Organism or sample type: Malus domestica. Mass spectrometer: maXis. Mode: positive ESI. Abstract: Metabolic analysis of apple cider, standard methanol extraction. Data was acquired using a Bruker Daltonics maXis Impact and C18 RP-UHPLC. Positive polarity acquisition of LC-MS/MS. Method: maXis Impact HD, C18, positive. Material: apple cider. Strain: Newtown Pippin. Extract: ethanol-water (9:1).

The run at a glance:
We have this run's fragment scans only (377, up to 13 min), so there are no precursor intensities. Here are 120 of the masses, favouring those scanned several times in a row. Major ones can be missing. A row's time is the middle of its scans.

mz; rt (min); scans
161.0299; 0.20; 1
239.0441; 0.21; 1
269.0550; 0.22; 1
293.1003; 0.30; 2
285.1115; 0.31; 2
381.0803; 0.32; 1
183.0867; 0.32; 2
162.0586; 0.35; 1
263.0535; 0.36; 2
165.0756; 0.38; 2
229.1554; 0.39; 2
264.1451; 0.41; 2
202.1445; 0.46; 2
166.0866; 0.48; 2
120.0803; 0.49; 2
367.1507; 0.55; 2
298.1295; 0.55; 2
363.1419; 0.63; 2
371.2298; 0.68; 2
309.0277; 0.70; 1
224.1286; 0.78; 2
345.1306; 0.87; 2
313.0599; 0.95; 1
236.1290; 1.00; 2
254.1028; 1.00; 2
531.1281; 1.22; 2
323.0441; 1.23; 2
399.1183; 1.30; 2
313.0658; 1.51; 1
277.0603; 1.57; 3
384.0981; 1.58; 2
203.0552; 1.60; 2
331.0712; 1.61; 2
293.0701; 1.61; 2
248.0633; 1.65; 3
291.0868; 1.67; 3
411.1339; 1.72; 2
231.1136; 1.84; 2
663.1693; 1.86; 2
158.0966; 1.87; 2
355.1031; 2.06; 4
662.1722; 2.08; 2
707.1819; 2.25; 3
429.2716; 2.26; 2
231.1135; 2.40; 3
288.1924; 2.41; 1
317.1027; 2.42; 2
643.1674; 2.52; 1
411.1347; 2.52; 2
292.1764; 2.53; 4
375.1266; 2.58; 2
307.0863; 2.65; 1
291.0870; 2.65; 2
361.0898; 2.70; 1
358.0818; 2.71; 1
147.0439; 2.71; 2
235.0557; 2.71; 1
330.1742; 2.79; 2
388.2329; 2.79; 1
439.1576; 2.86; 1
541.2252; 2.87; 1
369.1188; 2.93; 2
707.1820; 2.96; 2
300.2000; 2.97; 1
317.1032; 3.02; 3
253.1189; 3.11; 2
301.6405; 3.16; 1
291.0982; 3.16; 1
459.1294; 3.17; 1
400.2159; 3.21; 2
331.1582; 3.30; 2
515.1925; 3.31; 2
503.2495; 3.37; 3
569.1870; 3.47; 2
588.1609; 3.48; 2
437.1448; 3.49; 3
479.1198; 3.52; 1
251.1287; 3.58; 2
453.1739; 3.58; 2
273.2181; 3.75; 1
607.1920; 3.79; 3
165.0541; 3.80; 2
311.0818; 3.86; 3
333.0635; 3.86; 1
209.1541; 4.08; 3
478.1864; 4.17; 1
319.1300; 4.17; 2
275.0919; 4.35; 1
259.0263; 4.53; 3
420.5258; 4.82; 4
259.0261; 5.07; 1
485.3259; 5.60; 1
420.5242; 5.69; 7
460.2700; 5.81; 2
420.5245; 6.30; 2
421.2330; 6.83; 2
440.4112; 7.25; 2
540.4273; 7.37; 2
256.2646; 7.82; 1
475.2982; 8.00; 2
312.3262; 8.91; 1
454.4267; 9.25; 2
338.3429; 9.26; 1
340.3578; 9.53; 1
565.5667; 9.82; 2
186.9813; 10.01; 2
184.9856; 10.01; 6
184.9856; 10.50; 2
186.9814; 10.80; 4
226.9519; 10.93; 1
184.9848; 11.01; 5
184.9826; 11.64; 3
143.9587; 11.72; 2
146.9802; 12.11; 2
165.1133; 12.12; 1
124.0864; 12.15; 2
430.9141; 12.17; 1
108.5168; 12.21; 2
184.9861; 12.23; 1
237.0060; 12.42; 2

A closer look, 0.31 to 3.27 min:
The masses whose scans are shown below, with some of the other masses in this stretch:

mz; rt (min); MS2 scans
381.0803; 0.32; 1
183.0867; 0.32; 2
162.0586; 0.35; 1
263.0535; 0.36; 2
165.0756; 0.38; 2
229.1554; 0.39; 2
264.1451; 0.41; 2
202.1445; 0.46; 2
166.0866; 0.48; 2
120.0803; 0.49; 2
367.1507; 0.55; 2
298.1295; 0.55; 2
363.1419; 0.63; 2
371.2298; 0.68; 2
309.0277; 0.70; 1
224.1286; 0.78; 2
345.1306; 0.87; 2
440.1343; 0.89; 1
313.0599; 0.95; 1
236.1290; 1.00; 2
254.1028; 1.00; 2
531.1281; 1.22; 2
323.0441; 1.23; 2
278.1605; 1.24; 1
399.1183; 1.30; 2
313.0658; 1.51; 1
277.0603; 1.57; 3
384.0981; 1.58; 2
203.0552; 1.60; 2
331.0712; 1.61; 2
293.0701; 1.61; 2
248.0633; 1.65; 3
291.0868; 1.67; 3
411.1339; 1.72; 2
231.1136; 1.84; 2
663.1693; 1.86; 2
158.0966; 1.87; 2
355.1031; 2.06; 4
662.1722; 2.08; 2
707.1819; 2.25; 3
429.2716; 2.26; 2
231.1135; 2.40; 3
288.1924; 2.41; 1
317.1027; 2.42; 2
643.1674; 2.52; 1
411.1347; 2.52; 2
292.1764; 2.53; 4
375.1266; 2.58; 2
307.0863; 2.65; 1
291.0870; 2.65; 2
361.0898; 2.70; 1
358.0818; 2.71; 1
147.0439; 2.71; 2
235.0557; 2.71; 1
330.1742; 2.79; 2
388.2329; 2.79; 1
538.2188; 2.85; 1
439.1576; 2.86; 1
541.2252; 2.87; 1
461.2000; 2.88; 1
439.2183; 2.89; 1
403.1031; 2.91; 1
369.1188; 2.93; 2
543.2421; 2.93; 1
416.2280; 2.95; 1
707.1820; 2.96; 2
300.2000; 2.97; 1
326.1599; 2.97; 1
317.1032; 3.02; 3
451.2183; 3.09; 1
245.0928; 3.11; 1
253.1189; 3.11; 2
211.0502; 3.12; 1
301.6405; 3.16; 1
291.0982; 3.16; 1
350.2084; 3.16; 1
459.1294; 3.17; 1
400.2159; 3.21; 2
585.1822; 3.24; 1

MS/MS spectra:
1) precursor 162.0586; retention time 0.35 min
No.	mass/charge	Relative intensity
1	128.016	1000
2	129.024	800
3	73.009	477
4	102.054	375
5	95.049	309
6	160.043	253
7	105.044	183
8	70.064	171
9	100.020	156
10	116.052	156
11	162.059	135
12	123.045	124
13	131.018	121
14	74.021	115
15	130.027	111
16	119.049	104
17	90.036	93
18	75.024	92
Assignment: Best ion formula, uncertain: C6H12NO2S+. This spectrum alone may not be enough to confirm it. Estimated probability 0.79.
Assigned peaks:
95.049: C6H7O+
102.054: C4H8NO2+ (C2H4S lost)
116.052: C5H10NS+ (CH2O2 lost)
128.016: C5H6NOS+
162.059: precursor

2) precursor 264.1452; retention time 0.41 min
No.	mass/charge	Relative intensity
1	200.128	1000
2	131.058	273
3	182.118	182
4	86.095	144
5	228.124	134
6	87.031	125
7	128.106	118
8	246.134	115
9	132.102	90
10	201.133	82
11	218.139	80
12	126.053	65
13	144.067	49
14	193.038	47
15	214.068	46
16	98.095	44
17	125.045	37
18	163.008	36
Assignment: Ion C11H22NO6+, likely [M+H]+ of C11H21NO6; structure open. Estimated probability 0.97. Likely class: Carboxylic acids and derivatives.
Assigned peaks:
86.095: C5H12N+
98.095: C6H12N+
128.106: C7H14NO+
132.102: C6H14NO2+
182.118: C10H16NO2+
200.128: C10H18NO3+ (CH2O2 + H2O lost)
218.139: C10H20NO4+ (CH2O2 lost)
228.124: C11H18NO4+ (2 H2O lost)
246.134: C11H20NO5+ (H2O lost)
Chance of each structure for C11H21NO6 [M+H]+:
CC(C)CC(NCC(=O)C(O)C(O)CO)C(=O)O: 0.19
CC(C)CC(NCC1(O)OCC(O)C1O)C(=O)O (in silico): 0.16
other: 0.65

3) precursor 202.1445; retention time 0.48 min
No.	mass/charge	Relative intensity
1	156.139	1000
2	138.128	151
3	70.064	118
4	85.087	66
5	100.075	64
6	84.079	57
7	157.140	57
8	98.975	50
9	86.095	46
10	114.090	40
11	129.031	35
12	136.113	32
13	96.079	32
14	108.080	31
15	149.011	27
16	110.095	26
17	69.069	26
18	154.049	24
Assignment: Ion C10H20NO3+, likely [M+H]+ of C10H19NO3; structure open. Estimated probability 0.96. Likely class: Carboxylic acids and derivatives.
Assigned peaks:
70.064: C4H8N+
86.095: C5H12N+
100.075: C5H10NO+
114.090: C6H12NO+ (C4H8O2 lost)
138.128: C9H16N+ (CH2O2 + H2O lost)
156.139: C9H18NO+ (CH2O2 lost)
Chance of each structure for C10H19NO3 [M+H]+:
CC(=O)C(C)NC(CC(C)C)C(=O)O (in silico): 0.09
4-methyl-2-(2-oxobutylamino)pentanoic acid, CCC(=O)CNC(CC(C)C)C(=O)O: 0.04
other: 0.87

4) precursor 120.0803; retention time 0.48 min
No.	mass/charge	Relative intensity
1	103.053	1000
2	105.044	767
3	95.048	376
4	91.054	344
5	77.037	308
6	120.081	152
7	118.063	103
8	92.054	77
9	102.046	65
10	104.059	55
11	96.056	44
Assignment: Ion formula C8H10N+; adduct and structure open. Possibly formed in the source. Estimated probability 1.00.
Assigned peaks:
77.037: C6H5+ (C2H5N lost)
91.054: C7H7+ (CH3N lost)
103.053: C8H7+ (NH3 lost)
120.081: precursor

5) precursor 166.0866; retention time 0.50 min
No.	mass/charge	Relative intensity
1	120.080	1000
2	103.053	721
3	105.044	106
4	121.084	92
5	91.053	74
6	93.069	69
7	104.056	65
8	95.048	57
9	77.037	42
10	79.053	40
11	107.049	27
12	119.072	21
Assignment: Level 2: Phenylalanine | C9H11NO2 | [M+H]+ | NC(Cc1ccccc1)C(=O)O Isomers are not excluded.
Assigned peaks:
91.053: C7H7+ benzyl/tropylium
93.069: C7H9+ (C2H3NO2 lost)
103.053: C8H7+ (CH5NO2 lost)
120.080: C8H10N+ phenylalanine immonium

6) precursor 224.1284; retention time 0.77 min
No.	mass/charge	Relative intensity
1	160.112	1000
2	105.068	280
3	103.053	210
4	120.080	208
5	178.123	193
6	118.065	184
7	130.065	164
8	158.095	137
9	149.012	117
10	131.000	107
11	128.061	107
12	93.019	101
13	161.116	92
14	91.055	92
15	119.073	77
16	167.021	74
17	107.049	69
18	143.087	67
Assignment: Ion formula C12H18NO3+; adduct and structure open. Estimated probability 1.00. Likely class: Carboxylic acids and derivatives.
Assigned peaks:
91.055: C7H7+
103.053: C8H7+
107.049: C7H7O+
118.065: C8H8N+
120.080: C8H10N+
128.061: C10H8+•
130.065: C9H8N+
158.095: C11H12N+
160.112: C11H14N+ (CH2O2 + H2O lost)
178.123: C11H16NO+ (CH2O2 lost)

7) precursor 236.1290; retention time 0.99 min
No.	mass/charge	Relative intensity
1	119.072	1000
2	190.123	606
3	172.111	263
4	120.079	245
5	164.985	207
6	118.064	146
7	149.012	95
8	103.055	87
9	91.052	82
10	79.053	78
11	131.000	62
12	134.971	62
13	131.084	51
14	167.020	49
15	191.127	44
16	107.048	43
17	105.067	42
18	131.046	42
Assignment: Ion C13H18NO3+, likely [M+H]+ of C13H17NO3; structure open. Estimated probability 0.99. Likely class: Carboxylic acids and derivatives.
Assigned peaks:
79.053: C6H7+
107.048: C7H7O+
118.064: C8H8N+
119.072: C8H9N+•
172.111: C12H14N+ (CH2O2 + H2O lost)
190.123: C12H16NO+ (CH2O2 lost)
Chance of each structure for C13H17NO3 [M+H]+:
CC(=O)C(C)NC(Cc1ccccc1)C(=O)O (in silico): 0.17
other: 0.83

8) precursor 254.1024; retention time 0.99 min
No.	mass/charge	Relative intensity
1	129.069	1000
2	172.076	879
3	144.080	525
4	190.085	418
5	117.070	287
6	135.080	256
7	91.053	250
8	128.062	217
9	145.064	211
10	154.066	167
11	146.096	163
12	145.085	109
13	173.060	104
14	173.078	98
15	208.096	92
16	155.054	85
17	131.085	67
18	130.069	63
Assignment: Ion C12H16NO5+, likely [M+H]+ of C12H15NO5; structure open. Estimated probability 0.98.
Assigned peaks:
91.053: C7H7+
117.070: C9H9+
128.062: C10H8+•
129.069: C10H9+
131.085: C10H11+
135.080: C9H11O+
144.080: C10H10N+
145.064: C10H9O+
146.096: C10H12N+
173.060: C11H9O2+
190.085: C11H12NO2+ (CH2O2 + H2O lost)
208.096: C11H14NO3+ (CH2O2 lost)

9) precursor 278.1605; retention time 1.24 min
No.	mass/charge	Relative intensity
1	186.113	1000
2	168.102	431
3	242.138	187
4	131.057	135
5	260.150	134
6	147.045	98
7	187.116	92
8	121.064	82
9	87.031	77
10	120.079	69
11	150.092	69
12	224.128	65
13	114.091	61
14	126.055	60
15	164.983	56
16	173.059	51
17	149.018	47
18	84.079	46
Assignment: Ion C12H24NO6+, likely [M+H]+ of C12H23NO6; structure open. Estimated probability 0.96.
Assigned peaks:
114.091: C6H12NO+
121.064: C8H9O+
126.055: C6H8NO2+
168.102: C9H14NO2+
186.113: C9H16NO3+ (C3H8O3 lost)
224.128: C12H18NO3+ (3 H2O lost)
242.138: C12H20NO4+ (2 H2O lost)
260.150: C12H22NO5+ (H2O lost)

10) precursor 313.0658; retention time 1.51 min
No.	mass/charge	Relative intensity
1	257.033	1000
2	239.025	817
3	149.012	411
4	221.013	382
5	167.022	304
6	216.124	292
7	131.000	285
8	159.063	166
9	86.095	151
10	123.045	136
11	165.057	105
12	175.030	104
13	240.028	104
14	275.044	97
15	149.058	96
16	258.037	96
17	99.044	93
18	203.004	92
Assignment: Small ions: 99.044 C5H7O2+, 86.095 C5H12N+.

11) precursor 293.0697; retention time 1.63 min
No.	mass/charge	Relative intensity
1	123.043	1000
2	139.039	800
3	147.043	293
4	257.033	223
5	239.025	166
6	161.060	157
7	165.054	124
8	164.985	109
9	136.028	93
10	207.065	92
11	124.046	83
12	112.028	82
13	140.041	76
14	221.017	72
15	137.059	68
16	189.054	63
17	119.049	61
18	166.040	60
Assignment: Reads as calcium adduct ion (CaC14H16NO2Na+). Estimated probability 0.55.

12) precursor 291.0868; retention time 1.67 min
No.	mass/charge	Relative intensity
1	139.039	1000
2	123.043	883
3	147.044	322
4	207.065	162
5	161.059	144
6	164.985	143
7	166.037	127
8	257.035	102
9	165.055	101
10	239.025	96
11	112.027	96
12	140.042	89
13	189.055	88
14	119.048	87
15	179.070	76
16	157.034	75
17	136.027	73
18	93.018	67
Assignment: Tentative: epicatechin (C15H14O6, [M+H]+), Oc1cc(O)c2c(c1)OC(c1ccc(O)c(O)c1)C(O)C2, or a close isomer. The isomer 3`,4,4`,5,7-Pentahydroxyflavan (Oc1cc(O)c2c(c1)OC(c1ccc(O)c(O)c1)CC2O) fits about as well.
Assigned peaks:
119.048: C8H7O+
123.043: C7H7O2+
139.039: C7H7O3+
147.044: C9H7O2+
161.059: C10H9O2+
165.055: C9H9O3+
179.070: C10H11O3+
189.055: C11H9O3+
207.065: C11H11O4+ (C4H4O2 lost)

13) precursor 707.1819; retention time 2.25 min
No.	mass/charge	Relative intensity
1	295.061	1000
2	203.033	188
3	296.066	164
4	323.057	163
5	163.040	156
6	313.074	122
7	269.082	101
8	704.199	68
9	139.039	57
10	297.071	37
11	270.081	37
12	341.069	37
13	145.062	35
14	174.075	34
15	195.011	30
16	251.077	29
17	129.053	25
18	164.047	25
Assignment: Ion C32H35O18+, likely [M+H]+ of C32H34O18; structure open. Estimated probability 0.92.
Assigned peaks:
139.039: C7H7O3+
203.033: C11H7O4+
269.082: C16H13O4+
295.061: C17H11O5+
Chance of each structure for C32H34O18 [M+H]+:
O=C(OC1CC(O)(C(=O)O)CC(O)C1O)C1=Cc2cc(O)c(O)cc2C(c2ccc(O)c(O)c2)C1C(=O)OC1CC(O)(C(=O)O)CC(O)C1O: 0.38
O=C(C=Cc1ccc(O)c2c1C(C(=O)OC1CC(O)(C(=O)O)CC(O)C1O)C(c1ccc(O)c(O)c1)O2)OC1CC(O)(C(=O)O)CC(O)C1O: 0.12
O=C(C=Cc1cc(O)c2c(c1)C(c1ccc(O)c(O)c1)C(C(=O)OC1CC(O)(C(=O)O)CC(O)C1O)O2)OC1CC(O)(C(=O)O)CC(O)C1O: 0.09
O=C(C=Cc1cc(O)c2c(c1)C(C(=O)OC1CC(O)(C(=O)O)CC(O)C1O)C(c1ccc(O)c(O)c1)O2)OC1CC(O)(C(=O)O)CC(O)C1O: 0.05
other: 0.36

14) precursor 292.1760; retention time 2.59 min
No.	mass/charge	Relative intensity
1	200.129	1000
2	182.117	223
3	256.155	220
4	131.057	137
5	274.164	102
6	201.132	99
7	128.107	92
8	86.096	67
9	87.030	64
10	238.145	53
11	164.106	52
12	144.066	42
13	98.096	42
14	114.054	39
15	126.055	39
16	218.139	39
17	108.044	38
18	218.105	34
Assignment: Ion C13H26NO6+, likely [M+H]+ of C13H25NO6; structure open. Estimated probability 0.73.
Assigned peaks:
86.096: C5H12N+
98.096: C6H12N+
128.107: C7H14NO+
164.106: C10H14NO+
182.117: C10H16NO2+
200.129: C10H18NO3+ (C3H8O3 lost)
238.145: C13H20NO3+ (3 H2O lost)
256.155: C13H22NO4+ (2 H2O lost)
274.164: C13H24NO5+ (H2O lost)

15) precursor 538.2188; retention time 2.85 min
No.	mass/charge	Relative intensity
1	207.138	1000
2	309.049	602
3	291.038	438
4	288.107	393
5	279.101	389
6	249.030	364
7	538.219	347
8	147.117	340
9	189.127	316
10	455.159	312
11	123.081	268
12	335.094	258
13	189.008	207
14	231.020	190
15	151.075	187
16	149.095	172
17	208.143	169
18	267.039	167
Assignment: Small ions: 147.117 C11H15+, 123.081 C8H11O+.

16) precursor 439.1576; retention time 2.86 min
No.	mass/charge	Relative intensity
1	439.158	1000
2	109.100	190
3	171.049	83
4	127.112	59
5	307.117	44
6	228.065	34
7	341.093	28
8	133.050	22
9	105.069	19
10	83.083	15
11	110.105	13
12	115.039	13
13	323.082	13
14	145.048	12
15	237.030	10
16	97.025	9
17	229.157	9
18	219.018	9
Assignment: Best ion formula, uncertain: C19H28NaO10+. Another ion of the same compound would help confirm this. Estimated probability 0.81.
Assigned peaks:
97.025: C3H6NaO2+
105.069: C8H9+
109.100: C8H13+
115.039: C5H7O3+
127.112: C8H15O+
133.050: C5H9O4+
171.049: C4H11O7+
307.117: C16H19O6+
439.158: precursor

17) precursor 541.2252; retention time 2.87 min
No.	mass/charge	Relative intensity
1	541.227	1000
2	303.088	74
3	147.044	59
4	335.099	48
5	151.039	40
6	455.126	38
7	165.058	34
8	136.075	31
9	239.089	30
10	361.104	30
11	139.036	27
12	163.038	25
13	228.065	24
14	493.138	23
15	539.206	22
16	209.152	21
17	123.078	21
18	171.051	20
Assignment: Best ion formula, uncertain: C24H38NaO12+. A better scan would help confirm this.

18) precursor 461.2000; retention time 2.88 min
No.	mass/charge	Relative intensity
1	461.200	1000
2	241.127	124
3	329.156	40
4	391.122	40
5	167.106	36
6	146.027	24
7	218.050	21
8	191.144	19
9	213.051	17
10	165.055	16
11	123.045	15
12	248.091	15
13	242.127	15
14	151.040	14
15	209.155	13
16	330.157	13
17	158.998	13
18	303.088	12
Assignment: Ion formula C19H34NaO11+; adduct and structure open. Estimated probability 0.94. Likely class: Fatty Acyls. Another ion of the same compound would help confirm this.
Assigned peaks:
165.055: C9H9O3+
167.106: C10H15O2+
241.127: C9H21O7+
329.156: C14H26NaO7+
391.122: C14H24NaO11+ (C5H10 lost)
461.200: precursor

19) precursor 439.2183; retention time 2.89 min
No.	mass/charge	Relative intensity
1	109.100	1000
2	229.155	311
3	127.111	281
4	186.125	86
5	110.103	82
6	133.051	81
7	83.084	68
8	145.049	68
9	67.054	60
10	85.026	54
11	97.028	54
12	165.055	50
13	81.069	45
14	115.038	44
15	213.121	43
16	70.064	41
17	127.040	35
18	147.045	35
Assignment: Ion C19H35O11+, likely [M+H]+ of C19H34O11; structure open. Estimated probability 0.71. Likely class: Fatty Acyls.
Assigned peaks:
67.054: C5H7+
81.069: C6H9+
97.028: C5H5O2+
109.100: C8H13+
115.038: C5H7O3+
127.111: C8H15O+
145.049: C6H9O4+
165.055: C9H9O3+

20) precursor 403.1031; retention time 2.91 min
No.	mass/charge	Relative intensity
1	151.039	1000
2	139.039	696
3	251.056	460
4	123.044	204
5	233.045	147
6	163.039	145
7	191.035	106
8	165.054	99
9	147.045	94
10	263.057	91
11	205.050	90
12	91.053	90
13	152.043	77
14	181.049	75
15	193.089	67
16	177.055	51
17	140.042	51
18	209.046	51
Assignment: Ion C20H19O9+, likely [M+H]+ of C20H18O9; structure open. Estimated probability 0.87.
Assigned peaks:
91.053: C7H7+
123.044: C7H7O2+
139.039: C7H7O3+
147.045: C9H7O2+
151.039: C8H7O3+
163.039: C9H7O3+
165.054: C9H9O3+
177.055: C10H9O3+
181.049: C9H9O4+
205.050: C11H9O4+
233.045: C12H9O5+
251.056: C12H11O6+
Chance of each structure for C20H18O9 [M+H]+:
O=C1COC(Cc2c(O)cc(O)c3c2OC(c2ccc(O)c(O)c2)C(O)C3)=C1O: 0.43
O=C1COC(Cc2c(O)cc3c(c2O)CC(O)C(c2ccc(O)c(O)c2)O3)=C1O: 0.18
other: 0.39

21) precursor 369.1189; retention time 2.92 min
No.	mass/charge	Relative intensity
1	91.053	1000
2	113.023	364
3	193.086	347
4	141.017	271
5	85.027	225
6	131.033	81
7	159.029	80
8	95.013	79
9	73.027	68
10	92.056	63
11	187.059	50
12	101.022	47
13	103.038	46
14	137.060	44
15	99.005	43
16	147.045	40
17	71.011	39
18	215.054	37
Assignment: Ion formula C17H21O9+; adduct and structure open. Estimated probability 0.98. Likely class: Organooxygen compounds.
Assigned peaks:
85.027: C4H5O2+
95.013: C5H3O2+
103.038: C4H7O3+
113.023: C5H5O3+
131.033: C5H7O4+
137.060: C8H9O2+
141.017: C6H5O4+
159.029: C6H7O5+
187.059: C8H11O5+
193.086: C11H13O3+

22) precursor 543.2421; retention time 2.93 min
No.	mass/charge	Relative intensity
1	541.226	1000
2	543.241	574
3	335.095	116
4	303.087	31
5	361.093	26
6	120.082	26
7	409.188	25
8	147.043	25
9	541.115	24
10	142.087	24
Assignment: Best ion formula, uncertain: C24H40NaO12+. Another ion of the same compound would help confirm this.

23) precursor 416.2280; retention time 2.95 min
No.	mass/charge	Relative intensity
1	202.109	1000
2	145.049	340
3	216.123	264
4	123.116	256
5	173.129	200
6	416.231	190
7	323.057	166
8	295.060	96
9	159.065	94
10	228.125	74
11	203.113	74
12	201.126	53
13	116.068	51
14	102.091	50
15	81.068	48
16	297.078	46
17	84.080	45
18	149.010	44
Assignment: Ion formula C20H34NO8+; adduct and structure open. A better scan would help confirm this.

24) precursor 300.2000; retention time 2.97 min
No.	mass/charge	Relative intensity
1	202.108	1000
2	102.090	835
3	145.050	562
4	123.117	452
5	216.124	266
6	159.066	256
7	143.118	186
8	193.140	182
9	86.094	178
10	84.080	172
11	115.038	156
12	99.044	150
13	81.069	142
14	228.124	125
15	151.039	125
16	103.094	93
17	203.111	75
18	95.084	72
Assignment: Reads as magnesium adduct ion (MgC12H31NO4Na+). Estimated probability 0.56.

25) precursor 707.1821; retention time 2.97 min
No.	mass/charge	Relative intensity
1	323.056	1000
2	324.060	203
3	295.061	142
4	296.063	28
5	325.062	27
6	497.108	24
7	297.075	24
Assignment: Best ion formula, uncertain: C32H35O18+. Estimated probability 0.80.
Assigned peaks:
295.061: C17H11O5+
323.056: C18H11O6+

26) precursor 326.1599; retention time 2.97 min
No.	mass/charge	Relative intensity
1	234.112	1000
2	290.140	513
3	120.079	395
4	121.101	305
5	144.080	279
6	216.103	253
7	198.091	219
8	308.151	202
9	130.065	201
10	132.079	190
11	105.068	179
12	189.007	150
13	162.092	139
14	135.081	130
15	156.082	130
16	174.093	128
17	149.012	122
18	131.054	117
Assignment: Small ions: 144.080 C10H10N+, 135.081 C9H11O+, 130.065 C9H8N+, 121.101 C9H13+.

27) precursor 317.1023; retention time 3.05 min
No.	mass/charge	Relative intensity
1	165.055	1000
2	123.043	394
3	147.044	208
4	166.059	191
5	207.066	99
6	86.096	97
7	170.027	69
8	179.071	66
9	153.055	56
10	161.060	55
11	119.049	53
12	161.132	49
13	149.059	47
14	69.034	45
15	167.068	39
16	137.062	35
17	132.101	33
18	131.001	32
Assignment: Ion C17H17O6+, likely [M+H]+ of C17H16O6; structure open. Estimated probability 0.85.
Assigned peaks:
69.034: C4H5O+
119.049: C8H7O+
123.043: C7H7O2+
147.044: C9H7O2+
149.059: C9H9O2+
153.055: C8H9O3+
161.060: C10H9O2+
165.055: C9H9O3+

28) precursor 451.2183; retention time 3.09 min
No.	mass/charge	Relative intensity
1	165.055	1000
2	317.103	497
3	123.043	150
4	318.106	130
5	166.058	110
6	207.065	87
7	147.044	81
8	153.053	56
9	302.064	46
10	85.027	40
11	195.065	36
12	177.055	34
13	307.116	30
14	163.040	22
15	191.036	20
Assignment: Ion C20H35O11+, likely [M+H]+ of C20H34O11; structure open. A better scan would help confirm this. Estimated probability 0.90.
Assigned peaks:
85.027: C4H5O2+
123.043: C7H7O2+
147.044: C9H7O2+
165.055: C9H9O3+
207.065: C11H11O4+
Chance of each structure for C20H34O11 [M+H]+:
CC(CC=CCC(C)C(CC(=O)O)OC1OC(CO)C(O)C(O)C1O)C(O)CC(=O)O: 0.19
other: 0.81

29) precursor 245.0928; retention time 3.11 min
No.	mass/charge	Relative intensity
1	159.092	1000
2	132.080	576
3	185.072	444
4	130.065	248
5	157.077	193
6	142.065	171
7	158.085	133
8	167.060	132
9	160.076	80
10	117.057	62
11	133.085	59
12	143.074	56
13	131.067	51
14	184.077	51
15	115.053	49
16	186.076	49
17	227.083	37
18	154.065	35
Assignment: Ion C13H13N2O3+, likely [M+H]+ of C13H12N2O3; structure open. Estimated probability 0.70. Likely class: Indoles and derivatives.
Assigned peaks:
115.053: C9H7+
130.065: C9H8N+
132.080: C9H10N+
142.065: C10H8N+
159.092: C10H11N2+ (C3H2O3 lost)
167.060: C11H7N2+ (C2H6O3 lost)
185.072: C11H9N2O+ (C2H4O2 lost)
Chance of each structure for C13H12N2O3 [M+H]+:
O=C(O)CC(=O)NC=Cc1c[nH]c2ccccc12 (in silico): 0.05
4-(1H-indol-3-yl)-2-oxopyrrolidine-3-carboxylic acid, O=C(O)C1C(=O)NCC1c1c[nH]c2ccccc12: 0.05
other: 0.90

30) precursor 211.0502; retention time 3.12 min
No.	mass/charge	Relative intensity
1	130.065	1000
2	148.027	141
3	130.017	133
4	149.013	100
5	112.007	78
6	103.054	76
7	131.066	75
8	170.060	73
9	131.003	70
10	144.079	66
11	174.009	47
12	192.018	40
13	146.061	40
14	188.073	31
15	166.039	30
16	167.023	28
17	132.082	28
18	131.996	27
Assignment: Small ions: 103.054 C8H7+.

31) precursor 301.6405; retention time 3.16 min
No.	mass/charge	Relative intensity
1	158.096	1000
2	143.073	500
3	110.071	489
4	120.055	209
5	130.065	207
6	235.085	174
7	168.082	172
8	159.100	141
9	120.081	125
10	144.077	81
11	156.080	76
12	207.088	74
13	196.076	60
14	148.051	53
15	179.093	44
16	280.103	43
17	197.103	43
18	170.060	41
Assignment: Unassigned.

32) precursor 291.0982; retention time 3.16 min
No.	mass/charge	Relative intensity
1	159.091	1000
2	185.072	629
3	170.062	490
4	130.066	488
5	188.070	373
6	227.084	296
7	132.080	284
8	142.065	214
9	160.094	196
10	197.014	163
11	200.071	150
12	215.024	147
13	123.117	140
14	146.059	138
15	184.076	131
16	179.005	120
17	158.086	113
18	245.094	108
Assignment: Small ions: 159.091 C10H11N2+, 142.065 C10H8N+, 132.080 C9H10N+, 130.066 C9H8N+, 123.117 C9H15+.

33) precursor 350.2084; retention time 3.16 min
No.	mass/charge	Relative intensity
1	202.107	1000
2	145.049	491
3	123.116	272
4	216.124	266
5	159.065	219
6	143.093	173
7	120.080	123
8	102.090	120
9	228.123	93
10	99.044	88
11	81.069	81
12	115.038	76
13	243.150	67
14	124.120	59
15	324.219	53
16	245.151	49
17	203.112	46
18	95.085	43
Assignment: Ion C18H28N3O4+, likely [M+H]+ of C18H27N3O4; structure open. A better scan would help confirm this. Estimated probability 0.77.
Assigned peaks:
81.069: C6H9+
95.085: C7H11+
99.044: C5H7O2+
102.090: C5H12NO+
115.038: C5H7O3+
120.080: C8H10N+
123.116: C9H15+
145.049: C6H9O4+
159.065: C7H11O4+
202.107: C9H16NO4+
216.124: C10H18NO4+
228.123: C11H18NO4+

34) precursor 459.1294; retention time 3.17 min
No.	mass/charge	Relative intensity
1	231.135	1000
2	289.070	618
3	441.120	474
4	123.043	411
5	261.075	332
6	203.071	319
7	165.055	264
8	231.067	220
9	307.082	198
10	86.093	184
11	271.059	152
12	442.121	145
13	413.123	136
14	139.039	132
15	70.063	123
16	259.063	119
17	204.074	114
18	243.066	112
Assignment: Best ion formula, uncertain: C16H23N6O8S+. This spectrum alone may not be enough to confirm it. Estimated probability 0.61.
Assigned peaks:
123.043: C7H7O2+
139.039: C7H7O3+
413.123: C15H21N6O6S+ (CH2O2 lost)
441.120: C16H21N6O7S+ (H2O lost)
Chance of each structure for C16H22N6O8S [M+H]+:
CSc1nc(NC(=O)NC(C(=O)O)C(C)O)c2ncn(C3OC(CO)C(O)C3O)c2n1: 0.24
other: 0.76

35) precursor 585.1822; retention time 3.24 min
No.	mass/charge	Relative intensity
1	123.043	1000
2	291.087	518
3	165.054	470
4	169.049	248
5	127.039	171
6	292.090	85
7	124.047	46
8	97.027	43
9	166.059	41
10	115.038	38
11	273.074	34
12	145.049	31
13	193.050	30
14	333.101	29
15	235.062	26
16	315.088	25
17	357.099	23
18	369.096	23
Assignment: Tentatively 3-hydroxyphloretin 2'-O-xylosylglucoside, O=C(CCc1ccc(O)c(O)c1)c1c(O)cc(O)cc1OC1OC(COC2OCC(O)C(O)C2O)C(O)C(O)C1O or a related isomer (C26H32O15, [M+H]+). Estimated probability 0.52.
Assigned peaks:
123.043: C7H7O2+
127.039: C6H7O3+
165.054: C9H9O3+
169.049: C8H9O4+
291.087: C15H15O6+

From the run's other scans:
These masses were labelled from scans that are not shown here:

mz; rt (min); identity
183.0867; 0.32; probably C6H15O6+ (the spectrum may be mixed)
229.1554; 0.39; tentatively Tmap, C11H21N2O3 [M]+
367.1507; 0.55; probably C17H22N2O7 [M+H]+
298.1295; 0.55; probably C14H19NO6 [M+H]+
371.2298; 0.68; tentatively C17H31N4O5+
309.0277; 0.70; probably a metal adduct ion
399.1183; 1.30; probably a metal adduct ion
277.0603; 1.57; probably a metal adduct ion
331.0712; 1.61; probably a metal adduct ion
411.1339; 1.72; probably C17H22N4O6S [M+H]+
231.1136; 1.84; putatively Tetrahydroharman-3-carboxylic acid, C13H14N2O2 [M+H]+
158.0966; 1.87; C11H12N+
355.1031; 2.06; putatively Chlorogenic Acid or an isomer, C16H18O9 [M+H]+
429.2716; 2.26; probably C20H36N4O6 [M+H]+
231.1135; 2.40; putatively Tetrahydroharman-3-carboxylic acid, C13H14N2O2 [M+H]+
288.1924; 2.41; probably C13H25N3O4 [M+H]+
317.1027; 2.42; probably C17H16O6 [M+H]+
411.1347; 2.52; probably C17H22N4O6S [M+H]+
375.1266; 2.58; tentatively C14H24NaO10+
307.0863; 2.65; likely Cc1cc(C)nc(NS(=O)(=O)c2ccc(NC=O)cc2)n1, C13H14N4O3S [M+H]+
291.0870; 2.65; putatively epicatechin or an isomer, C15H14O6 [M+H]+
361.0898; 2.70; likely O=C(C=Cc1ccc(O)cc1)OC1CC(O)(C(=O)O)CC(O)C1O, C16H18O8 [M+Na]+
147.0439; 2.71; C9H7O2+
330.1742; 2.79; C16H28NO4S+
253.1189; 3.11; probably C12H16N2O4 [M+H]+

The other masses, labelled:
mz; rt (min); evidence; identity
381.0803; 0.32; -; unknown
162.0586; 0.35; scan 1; tentatively C6H12NO2S+
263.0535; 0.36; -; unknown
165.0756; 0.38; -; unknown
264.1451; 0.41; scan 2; probably C11H21NO6 [M+H]+
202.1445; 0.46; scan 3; probably C10H19NO3 [M+H]+
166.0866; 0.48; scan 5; putatively Phenylalanine, C9H11NO2 [M+H]+
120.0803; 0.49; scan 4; C8H10N+
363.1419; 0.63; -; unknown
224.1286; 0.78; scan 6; C12H18NO3+
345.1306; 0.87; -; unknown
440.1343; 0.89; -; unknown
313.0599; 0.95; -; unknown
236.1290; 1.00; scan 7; probably C13H17NO3 [M+H]+
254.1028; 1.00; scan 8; probably C12H15NO5 [M+H]+
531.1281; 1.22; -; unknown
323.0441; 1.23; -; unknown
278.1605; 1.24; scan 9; probably C12H23NO6 [M+H]+
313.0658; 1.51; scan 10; unknown
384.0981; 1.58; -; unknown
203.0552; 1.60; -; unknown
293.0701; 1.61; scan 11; probably a calcium adduct ion
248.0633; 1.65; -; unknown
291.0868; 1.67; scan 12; tentatively epicatechin or an isomer, C15H14O6 [M+H]+
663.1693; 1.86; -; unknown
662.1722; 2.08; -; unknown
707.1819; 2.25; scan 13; probably C32H34O18 [M+H]+
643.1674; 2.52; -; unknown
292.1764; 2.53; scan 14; probably C13H25NO6 [M+H]+
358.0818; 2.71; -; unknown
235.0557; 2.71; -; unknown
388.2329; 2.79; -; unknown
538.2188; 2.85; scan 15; unknown
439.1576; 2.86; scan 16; tentatively C19H28NaO10+
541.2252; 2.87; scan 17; tentatively C24H38NaO12+
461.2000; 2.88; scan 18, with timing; probably [M+Na]+ of the molecule that gives 439.2183 (C19H34O11)
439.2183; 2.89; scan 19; probably C19H34O11 [M+H]+
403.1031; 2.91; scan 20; probably C20H18O9 [M+H]+
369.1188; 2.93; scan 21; C17H21O9+
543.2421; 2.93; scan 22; tentatively C24H40NaO12+
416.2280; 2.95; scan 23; probably C20H34NO8+
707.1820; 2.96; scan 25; tentatively C32H35O18+
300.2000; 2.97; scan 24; probably a magnesium adduct ion
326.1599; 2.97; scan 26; unknown
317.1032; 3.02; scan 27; probably C17H16O6 [M+H]+
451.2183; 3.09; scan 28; probably C20H34O11 [M+H]+
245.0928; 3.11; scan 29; probably C13H12N2O3 [M+H]+
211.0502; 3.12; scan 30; unknown
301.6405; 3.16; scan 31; unknown
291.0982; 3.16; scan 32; unknown
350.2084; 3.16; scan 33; probably C18H27N3O4 [M+H]+
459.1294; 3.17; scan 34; tentatively C16H23N6O8S+
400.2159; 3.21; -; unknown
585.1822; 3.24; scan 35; tentatively 3-hydroxyphloretin 2'-O-xylosylglucoside or an isomer, C26H32O15 [M+H]+

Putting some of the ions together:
- At 2.89 min, 2 masses probably come from one molecule, C19H34O11: 439.2183 [M+H]+ and 461.2000 [M+Na]+.